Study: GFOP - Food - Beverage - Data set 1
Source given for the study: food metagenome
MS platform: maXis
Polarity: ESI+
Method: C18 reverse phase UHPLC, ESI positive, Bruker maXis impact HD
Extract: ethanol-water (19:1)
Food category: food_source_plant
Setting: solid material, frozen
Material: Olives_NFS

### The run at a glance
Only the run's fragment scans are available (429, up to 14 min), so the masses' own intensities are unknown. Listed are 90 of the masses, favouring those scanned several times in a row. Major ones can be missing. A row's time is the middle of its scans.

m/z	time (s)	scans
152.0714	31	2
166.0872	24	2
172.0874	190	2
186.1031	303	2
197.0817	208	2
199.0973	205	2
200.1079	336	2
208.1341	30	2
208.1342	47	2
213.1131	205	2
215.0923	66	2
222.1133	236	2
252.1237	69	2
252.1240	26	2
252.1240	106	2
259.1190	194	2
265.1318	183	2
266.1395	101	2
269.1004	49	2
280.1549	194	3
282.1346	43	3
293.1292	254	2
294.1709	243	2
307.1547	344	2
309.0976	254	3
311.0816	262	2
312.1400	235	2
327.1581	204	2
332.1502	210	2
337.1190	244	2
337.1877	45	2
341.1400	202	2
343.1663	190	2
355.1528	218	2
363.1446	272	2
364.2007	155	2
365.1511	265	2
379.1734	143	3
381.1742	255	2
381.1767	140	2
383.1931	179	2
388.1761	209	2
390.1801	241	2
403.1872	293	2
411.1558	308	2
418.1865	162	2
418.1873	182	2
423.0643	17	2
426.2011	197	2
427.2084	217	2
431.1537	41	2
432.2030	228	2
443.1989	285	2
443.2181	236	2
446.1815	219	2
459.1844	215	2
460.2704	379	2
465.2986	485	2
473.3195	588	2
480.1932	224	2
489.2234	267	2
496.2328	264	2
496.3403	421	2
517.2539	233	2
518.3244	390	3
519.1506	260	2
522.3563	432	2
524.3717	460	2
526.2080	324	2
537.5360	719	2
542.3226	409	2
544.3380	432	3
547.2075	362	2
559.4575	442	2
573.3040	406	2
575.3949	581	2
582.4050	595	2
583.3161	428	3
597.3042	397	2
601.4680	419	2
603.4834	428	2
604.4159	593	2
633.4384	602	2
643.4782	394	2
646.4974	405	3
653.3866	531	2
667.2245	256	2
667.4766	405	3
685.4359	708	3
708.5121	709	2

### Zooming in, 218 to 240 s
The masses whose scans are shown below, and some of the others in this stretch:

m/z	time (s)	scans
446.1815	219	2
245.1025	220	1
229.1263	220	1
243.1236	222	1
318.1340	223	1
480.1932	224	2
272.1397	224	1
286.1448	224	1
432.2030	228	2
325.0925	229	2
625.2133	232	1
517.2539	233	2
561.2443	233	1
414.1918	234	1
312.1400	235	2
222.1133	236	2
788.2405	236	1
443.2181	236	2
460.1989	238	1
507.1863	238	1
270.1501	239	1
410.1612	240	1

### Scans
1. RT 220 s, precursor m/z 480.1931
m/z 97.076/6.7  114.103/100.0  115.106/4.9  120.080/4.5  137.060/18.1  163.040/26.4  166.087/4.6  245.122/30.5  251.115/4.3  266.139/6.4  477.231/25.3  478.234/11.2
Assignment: By mass alone: 114.103 C5H12N3+, 97.076 C5H9N2+.

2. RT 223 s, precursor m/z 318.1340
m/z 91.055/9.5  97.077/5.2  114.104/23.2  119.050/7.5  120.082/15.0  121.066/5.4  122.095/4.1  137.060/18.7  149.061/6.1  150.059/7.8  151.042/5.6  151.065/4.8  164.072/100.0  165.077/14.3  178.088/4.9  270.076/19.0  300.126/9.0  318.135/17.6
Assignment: Tentative composition C17H20NO5+. Estimated probability 0.72.
Peak assignments:
  318.135 C17H20NO5+ (precursor)
  300.126 C17H18NO4+ (loss of H2O)
  178.088 C10H12NO2+ (loss of C7H8O3)
  164.072 C9H10NO2+ (loss of C8H10O3)
  149.061 C9H9O2+ (loss of C8H11NO3)
  121.066 C8H9O+ (loss of C9H11NO4)
  120.082 C8H10N+ (loss of C9H10O5)
  119.050 C8H7O+ (loss of C9H13NO4)
  91.055 C7H7+

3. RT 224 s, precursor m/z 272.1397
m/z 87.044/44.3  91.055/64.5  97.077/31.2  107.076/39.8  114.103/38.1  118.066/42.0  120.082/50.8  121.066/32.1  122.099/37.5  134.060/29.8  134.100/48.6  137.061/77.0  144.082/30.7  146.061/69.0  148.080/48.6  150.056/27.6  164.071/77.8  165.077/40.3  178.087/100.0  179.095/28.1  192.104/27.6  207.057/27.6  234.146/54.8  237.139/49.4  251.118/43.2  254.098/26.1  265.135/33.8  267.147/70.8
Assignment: Tentative composition C15H18N3O2+. Estimated probability 0.59.
Peak assignments:
  192.104 C11H14NO2+ (loss of C4H4N2)
  179.095 C10H13NO2+•
  178.087 C10H12NO2+ (loss of C5H6N2)
  164.071 C9H10NO2+ (loss of C6H8N2)
  150.056 C8H8NO2+ (loss of C7H10N2)
  146.061 C9H8NO+ (loss of C6H10N2O)
  144.082 C10H10N+ (loss of C5H8N2O2)
  134.060 C8H8NO+ (loss of C7H10N2O)
  121.066 C8H9O+ (loss of C7H9N3O)
  120.082 C8H10N+ (loss of C7H8N2O2)
  118.066 C8H8N+ (loss of C7H10N2O2)
  114.103 C5H12N3+ (loss of C10H6O2)
  97.077 C5H9N2+ (loss of C10H9NO2)
  91.055 C7H7+ (loss of C8H11N3O2)

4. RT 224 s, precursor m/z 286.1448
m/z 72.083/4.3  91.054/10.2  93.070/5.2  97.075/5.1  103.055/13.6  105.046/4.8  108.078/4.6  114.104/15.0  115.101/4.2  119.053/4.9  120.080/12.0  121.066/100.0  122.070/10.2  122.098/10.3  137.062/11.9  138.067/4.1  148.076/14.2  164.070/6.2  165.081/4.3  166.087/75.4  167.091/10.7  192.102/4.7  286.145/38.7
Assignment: Likely formula C17H19NO3 ([M+H]+, ion C17H20NO3+). Estimated probability 0.91.
Peak assignments:
  286.145 C17H20NO3+ (precursor)
  192.102 C11H14NO2+ (loss of C6H6O)
  166.087 C9H12NO2+ (loss of C8H8O)
  148.076 C9H10NO+ (loss of C8H10O2)
  121.066 C8H9O+ (loss of C9H11NO2)
  103.055 C8H7+ (loss of C9H13NO3)
  93.070 C7H9+ (loss of C10H11NO3)
  91.054 C7H7+ (loss of C10H13NO3)

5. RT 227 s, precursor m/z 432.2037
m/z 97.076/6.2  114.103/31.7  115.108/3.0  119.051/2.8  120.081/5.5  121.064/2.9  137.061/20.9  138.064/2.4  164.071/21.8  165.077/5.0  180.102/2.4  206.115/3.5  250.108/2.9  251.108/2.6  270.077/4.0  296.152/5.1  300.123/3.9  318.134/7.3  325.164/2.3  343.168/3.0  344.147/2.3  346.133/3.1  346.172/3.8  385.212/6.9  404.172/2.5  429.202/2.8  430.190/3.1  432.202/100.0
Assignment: By mass alone: 120.081 C8H10N+, 97.076 C5H9N2+.

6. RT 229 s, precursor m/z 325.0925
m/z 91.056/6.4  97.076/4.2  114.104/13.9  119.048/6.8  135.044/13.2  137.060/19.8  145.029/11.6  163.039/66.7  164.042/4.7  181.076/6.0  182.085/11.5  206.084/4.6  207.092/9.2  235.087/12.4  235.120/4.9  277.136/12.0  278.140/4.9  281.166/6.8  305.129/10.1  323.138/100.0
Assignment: Likely formula C15H16O8 ([M+H]+, ion C15H17O8+). Much of the strong signal is not assigned to this ion.

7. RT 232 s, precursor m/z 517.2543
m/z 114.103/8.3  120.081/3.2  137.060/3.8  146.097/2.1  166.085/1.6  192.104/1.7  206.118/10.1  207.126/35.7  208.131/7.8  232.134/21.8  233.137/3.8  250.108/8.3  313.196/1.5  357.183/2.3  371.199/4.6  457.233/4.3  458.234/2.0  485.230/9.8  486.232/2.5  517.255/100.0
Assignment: Losses from the precursor: CH4O to 485.230, C2H4O2 to 457.233, C6H10O4 to 371.199. By mass alone: 146.097 C10H12N+, 120.081 C8H10N+, 114.103 C5H12N3+.

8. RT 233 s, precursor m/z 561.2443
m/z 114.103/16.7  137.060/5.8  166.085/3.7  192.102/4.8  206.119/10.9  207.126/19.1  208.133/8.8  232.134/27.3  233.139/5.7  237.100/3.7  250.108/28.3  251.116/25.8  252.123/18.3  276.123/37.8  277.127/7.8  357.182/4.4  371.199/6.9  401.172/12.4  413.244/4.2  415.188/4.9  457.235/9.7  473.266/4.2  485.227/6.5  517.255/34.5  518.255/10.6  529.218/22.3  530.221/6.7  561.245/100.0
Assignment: Losses from the precursor: CH4O to 529.218, CO2 to 517.255, C6H10O4 to 415.188. By mass alone: 114.103 C5H12N3+.

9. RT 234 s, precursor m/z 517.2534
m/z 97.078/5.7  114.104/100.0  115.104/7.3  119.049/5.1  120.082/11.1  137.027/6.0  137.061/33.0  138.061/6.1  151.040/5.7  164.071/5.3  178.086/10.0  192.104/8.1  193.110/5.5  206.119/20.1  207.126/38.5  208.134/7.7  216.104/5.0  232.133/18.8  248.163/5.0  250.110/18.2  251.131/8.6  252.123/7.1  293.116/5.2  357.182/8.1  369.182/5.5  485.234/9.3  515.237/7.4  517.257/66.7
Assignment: By mass alone: 120.082 C8H10N+.

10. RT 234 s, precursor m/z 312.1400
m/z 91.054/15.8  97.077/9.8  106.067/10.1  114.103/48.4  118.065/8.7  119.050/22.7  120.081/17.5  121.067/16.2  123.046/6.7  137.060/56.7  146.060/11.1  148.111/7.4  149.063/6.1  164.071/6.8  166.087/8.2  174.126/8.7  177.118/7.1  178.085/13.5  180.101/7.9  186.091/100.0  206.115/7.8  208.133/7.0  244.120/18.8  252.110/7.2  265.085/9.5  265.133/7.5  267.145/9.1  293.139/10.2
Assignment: By mass alone: 120.081 C8H10N+, 118.065 C8H8N+, 114.103 C5H12N3+, 97.077 C5H9N2+, 91.054 C7H7+.

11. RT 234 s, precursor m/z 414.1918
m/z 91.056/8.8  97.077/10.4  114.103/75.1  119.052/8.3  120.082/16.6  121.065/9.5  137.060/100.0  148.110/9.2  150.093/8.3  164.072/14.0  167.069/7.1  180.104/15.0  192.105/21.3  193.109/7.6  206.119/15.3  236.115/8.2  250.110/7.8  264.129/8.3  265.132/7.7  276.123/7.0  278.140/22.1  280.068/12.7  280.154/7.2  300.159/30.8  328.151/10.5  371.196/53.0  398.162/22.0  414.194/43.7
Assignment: By mass alone: 120.082 C8H10N+, 97.077 C5H9N2+, 91.056 C7H7+.

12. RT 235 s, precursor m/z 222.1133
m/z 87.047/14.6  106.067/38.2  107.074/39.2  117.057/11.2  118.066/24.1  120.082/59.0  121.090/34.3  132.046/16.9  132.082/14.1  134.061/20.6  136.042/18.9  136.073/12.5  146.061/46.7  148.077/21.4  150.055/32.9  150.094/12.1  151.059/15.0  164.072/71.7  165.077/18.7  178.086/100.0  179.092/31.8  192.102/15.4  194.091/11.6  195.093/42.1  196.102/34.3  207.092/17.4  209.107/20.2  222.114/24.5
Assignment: Tentative composition C12H16NO3+. Another ion of the same compound would help confirm this. Estimated probability 0.68.
Peak assignments:
  222.114 C12H16NO3+ (precursor)
  178.086 C10H12NO2+ (loss of C2H4O)
  164.072 C9H10NO2+ (loss of C3H6O)
  148.077 C9H10NO+ (loss of C3H6O2)
  146.061 C9H8NO+ (loss of C3H8O2)
  134.061 C8H8NO+ (loss of C4H8O2)
  132.082 C9H10N+ (loss of C3H6O3)
  132.046 C8H6NO+ (loss of C4H10O2)
  121.090 C8H11N+•
  120.082 C8H10N+ (loss of C4H6O3)
  118.066 C8H8N+ (loss of C4H8O3)
  107.074 C7H9N+•
  106.067 C7H8N+ (loss of C5H8O3)

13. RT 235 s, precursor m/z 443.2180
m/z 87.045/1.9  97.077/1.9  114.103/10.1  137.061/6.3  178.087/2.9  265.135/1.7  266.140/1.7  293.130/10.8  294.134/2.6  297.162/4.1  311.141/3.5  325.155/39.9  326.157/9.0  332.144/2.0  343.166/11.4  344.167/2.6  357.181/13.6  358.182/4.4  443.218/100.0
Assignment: Losses from the precursor: C6H10O4 to 297.162. Tentative formulas, best first: C24H31N2O6+ 0.42.

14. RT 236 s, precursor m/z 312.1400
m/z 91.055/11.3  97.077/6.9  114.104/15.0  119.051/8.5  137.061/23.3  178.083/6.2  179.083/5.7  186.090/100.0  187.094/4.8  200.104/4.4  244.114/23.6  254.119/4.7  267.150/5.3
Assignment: By mass alone: 97.077 C5H9N2+, 91.055 C7H7+.

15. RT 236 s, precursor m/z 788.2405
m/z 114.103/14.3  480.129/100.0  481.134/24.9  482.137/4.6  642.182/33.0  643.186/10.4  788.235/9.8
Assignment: Tentative composition C37H42NO18+. Another ion of the same compound would help confirm this. Estimated probability 0.55.
Peak assignments:
  788.235 C37H42NO18+ (precursor)
  480.129 C22H24O12+•

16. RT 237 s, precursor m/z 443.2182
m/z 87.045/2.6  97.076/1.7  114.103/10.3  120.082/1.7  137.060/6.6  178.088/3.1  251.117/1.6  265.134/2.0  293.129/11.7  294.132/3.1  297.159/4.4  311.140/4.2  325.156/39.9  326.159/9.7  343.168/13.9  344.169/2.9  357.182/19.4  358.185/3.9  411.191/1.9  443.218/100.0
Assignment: By mass alone: 114.103 C5H12N3+, 87.045 C4H7O2+.

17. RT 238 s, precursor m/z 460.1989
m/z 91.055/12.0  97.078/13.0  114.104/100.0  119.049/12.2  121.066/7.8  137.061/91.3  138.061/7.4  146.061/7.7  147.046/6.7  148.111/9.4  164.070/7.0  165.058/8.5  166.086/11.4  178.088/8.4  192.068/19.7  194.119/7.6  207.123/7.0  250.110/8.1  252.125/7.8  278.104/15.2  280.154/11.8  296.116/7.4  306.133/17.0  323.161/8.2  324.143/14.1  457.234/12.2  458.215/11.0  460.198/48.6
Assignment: By mass alone: 121.066 C8H9O+, 91.055 C7H7+.

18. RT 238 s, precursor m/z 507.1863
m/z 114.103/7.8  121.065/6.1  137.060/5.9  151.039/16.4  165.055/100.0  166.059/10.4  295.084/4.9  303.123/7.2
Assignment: Ion formula C25H31O11+; adduct and structure open. Estimated probability 1.00.
Peak assignments:
  303.123 C17H19O5+
  295.084 C14H15O7+
  165.055 C9H9O3+
  151.039 C8H7O3+
  121.065 C8H9O+

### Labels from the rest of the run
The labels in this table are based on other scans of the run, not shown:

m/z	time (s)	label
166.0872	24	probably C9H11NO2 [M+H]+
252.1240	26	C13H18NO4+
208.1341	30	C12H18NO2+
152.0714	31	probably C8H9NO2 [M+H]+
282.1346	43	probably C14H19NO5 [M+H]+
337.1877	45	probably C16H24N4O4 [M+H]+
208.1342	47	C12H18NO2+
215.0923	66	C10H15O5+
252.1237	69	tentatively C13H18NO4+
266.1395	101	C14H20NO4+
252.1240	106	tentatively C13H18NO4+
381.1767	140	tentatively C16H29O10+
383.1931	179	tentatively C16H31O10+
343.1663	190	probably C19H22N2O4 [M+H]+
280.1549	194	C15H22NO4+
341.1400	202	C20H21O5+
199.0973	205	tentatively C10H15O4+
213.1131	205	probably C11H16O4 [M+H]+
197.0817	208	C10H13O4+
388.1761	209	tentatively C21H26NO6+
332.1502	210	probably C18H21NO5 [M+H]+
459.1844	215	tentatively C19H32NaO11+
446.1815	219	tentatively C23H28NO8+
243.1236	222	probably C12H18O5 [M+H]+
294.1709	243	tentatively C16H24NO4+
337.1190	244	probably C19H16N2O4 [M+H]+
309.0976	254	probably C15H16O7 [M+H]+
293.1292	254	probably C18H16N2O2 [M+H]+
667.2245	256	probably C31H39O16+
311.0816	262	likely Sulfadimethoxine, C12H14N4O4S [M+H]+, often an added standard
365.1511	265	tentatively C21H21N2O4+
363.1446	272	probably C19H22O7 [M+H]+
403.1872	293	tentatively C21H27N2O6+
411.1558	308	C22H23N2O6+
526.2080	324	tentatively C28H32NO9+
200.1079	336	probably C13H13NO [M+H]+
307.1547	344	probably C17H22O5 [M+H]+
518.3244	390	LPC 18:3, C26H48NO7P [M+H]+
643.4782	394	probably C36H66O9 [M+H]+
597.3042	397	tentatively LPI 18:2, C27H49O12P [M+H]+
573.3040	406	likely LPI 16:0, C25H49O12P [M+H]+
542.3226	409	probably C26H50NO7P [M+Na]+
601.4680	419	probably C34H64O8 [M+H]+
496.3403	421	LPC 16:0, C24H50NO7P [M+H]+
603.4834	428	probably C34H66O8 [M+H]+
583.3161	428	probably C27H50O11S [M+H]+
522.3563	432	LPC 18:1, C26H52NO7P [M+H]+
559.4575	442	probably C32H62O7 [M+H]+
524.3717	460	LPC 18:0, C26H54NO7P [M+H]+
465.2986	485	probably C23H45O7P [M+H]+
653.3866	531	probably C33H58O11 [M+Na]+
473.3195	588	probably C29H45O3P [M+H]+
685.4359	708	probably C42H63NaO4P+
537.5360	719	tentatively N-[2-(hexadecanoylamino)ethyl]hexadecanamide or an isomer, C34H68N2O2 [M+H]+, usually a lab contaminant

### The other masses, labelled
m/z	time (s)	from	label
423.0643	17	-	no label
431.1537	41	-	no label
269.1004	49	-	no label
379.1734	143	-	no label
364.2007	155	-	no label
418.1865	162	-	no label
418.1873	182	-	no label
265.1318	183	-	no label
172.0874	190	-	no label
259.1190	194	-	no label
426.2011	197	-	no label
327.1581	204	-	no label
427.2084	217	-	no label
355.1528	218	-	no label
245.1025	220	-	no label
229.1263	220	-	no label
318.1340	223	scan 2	tentatively C17H20NO5+
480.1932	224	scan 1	no label
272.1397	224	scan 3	tentatively C15H18N3O2+
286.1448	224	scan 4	probably C17H19NO3 [M+H]+
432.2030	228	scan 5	no label
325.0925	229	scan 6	probably C15H16O8 [M+H]+ (the spectrum may be mixed)
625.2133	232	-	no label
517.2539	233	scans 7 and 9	no label
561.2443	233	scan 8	no label
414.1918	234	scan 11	no label
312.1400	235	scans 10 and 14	no label
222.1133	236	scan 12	tentatively C12H16NO3+
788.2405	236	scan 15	tentatively C37H42NO18+
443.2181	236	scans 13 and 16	no label
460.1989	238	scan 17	no label
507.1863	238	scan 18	C25H31O11+
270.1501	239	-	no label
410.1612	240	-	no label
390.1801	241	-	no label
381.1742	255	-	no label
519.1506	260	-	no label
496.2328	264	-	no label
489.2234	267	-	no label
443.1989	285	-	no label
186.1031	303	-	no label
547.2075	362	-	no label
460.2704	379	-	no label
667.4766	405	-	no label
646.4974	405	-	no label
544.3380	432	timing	probably [M+Na]+ of the molecule that gives 522.3563 (LPC 18:1)
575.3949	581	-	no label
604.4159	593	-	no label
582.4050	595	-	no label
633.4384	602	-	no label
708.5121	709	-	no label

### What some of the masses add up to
- At 432 s, 2 masses probably come from one molecule, LPC 18:1 (C26H52NO7P): 522.3563 [M+H]+ and 544.3380 [M+Na]+.